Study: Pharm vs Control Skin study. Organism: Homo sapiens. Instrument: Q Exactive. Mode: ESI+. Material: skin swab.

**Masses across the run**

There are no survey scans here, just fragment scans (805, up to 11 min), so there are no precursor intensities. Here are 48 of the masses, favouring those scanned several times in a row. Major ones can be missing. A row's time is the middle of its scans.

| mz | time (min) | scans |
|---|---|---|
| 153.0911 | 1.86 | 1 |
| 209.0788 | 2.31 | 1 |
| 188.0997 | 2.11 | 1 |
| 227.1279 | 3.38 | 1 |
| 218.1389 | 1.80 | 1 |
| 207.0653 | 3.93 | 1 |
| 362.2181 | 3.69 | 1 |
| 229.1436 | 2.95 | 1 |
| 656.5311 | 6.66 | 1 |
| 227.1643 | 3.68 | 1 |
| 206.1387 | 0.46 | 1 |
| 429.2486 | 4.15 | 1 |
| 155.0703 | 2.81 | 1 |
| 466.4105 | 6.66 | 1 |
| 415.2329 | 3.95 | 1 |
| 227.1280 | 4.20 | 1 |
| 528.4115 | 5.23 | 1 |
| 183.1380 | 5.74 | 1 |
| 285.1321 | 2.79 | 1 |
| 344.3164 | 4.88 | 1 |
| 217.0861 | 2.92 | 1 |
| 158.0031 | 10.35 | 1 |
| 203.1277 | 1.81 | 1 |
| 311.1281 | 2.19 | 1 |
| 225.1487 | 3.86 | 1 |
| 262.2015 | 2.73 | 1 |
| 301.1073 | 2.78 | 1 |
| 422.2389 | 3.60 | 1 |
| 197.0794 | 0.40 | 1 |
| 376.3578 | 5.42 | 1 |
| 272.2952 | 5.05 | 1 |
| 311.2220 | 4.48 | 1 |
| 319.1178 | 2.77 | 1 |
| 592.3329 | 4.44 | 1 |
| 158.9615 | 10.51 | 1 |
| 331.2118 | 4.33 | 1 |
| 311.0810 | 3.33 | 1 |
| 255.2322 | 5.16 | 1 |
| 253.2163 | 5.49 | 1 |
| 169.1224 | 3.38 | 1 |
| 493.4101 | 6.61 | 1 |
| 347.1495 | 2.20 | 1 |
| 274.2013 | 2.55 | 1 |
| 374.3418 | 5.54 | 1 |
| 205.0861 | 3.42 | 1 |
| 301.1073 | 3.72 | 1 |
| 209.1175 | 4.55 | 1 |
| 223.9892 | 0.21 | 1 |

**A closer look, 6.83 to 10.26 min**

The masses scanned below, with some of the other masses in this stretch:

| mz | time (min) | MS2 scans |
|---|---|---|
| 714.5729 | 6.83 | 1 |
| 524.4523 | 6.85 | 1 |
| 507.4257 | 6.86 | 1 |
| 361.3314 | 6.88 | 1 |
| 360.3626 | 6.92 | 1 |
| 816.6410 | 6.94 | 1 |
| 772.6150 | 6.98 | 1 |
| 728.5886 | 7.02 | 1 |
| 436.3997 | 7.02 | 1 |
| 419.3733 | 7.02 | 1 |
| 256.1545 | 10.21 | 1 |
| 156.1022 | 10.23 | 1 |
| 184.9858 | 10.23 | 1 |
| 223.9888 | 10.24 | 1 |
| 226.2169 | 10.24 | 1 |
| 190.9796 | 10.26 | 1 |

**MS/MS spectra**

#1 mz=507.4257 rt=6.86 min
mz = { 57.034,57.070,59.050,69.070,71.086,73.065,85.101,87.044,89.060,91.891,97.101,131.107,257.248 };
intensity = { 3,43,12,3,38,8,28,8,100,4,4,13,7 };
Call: Ion formula probably C28H59O7+. (p = 0.81) Class: Organooxygen compounds.

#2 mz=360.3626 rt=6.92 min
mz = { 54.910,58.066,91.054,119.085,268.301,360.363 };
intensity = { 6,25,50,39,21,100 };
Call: Ion formula C25H46N+; adduct and structure open. (p = 1.00) Class: Benzene and substituted derivatives.

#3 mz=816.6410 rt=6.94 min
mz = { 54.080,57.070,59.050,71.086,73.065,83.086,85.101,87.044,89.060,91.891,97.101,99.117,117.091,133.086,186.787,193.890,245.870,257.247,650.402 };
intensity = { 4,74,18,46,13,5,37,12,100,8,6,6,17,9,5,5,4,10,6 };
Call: Likely formula C42H86O13 ([M+NH4]+, ion C42H90NO13+). (p = 0.96).
Structure candidates for C42H86O13 [M+NH4]+, most likely first:
  CCCCCCCCCCCCCCCCCCOCCOCCOCCOCCOCCOCCOCCOCCOCCOCCOCCOCCO 0.49
  none of these 0.51

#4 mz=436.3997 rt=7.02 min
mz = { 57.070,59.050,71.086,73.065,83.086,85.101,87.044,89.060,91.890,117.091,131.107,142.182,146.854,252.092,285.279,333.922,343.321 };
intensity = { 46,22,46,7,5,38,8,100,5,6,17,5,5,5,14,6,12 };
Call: Assigned ions: 71.086 C5H11+, 57.070 C4H9+. Tentatively CCCCCCCCCCCCOCC(C)OCC(C)OCC(C)OCC(C)O or a related isomer (C24H50O5, [M+NH4]+). (p = 0.52) Class: Organooxygen compounds.

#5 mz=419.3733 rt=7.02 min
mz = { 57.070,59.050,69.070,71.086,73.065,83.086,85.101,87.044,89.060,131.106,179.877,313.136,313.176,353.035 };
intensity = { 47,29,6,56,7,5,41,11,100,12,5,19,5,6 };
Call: Comes out with scan 4, and the two masses fit one molecule, C24H50O5, as [M+NH4]+ there and [M+H]+ here. That would make the ion C24H51O5+.
Structure candidates for C24H50O5 [M+H]+, most likely first:
  2-[2-[2-(2-hexadecoxyethoxy)ethoxy]ethoxy]ethanol, CCCCCCCCCCCCCCCCOCCOCCOCCOCCO 0.49
  none of these 0.51

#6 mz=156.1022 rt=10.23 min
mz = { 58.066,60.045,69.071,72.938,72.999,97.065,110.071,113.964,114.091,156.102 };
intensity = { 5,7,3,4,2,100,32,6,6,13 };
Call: Ion formula C8H14NO2+; adduct and structure open. (p = 1.00)

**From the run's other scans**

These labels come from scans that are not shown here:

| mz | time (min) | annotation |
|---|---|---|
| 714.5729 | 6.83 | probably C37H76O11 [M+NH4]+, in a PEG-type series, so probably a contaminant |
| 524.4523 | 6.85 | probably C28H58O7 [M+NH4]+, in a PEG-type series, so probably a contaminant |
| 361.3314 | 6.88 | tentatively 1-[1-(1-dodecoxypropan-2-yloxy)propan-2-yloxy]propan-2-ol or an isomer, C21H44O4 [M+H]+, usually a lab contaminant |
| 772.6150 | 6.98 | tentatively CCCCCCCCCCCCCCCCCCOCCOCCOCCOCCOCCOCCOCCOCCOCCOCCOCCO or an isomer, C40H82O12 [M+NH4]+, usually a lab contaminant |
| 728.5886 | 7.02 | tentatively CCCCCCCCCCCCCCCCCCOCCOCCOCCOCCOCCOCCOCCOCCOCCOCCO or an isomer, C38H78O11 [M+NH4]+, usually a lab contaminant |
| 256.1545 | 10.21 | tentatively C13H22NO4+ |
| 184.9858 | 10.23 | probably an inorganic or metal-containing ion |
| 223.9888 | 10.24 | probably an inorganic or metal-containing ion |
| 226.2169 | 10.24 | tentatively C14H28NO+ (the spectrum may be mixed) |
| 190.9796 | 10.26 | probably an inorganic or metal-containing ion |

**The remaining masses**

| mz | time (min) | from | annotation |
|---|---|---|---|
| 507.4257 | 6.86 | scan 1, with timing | probably [M+H]+ of the molecule that gives 524.4523 (C28H58O7), in a PEG-type series, so probably a contaminant |
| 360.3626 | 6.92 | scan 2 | C25H46N+ |
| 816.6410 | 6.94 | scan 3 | probably C42H86O13 [M+NH4]+ |
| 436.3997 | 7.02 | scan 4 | tentatively CCCCCCCCCCCCOCC(C)OCC(C)OCC(C)OCC(C)O or an isomer, C24H50O5 [M+NH4]+, usually a lab contaminant |
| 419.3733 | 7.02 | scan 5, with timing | probably [M+H]+ of the molecule that gives 436.3997 (tentatively CCCCCCCCCCCCOCC(C)OCC(C)OCC(C)OCC(C)O or an isomer), usually a lab contaminant |
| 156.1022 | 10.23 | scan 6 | C8H14NO2+ |

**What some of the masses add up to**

- At 6.85 min, 2 masses probably come from one molecule, C28H58O7, in a PEG-type series, so probably a contaminant: 524.4523 [M+NH4]+ and 507.4257 [M+H]+.
- At 7.02 min, 2 masses probably come from one molecule, tentatively CCCCCCCCCCCCOCC(C)OCC(C)OCC(C)OCC(C)O or an isomer (C24H50O5), usually a lab contaminant: 436.3997 [M+NH4]+ and 419.3733 [M+H]+.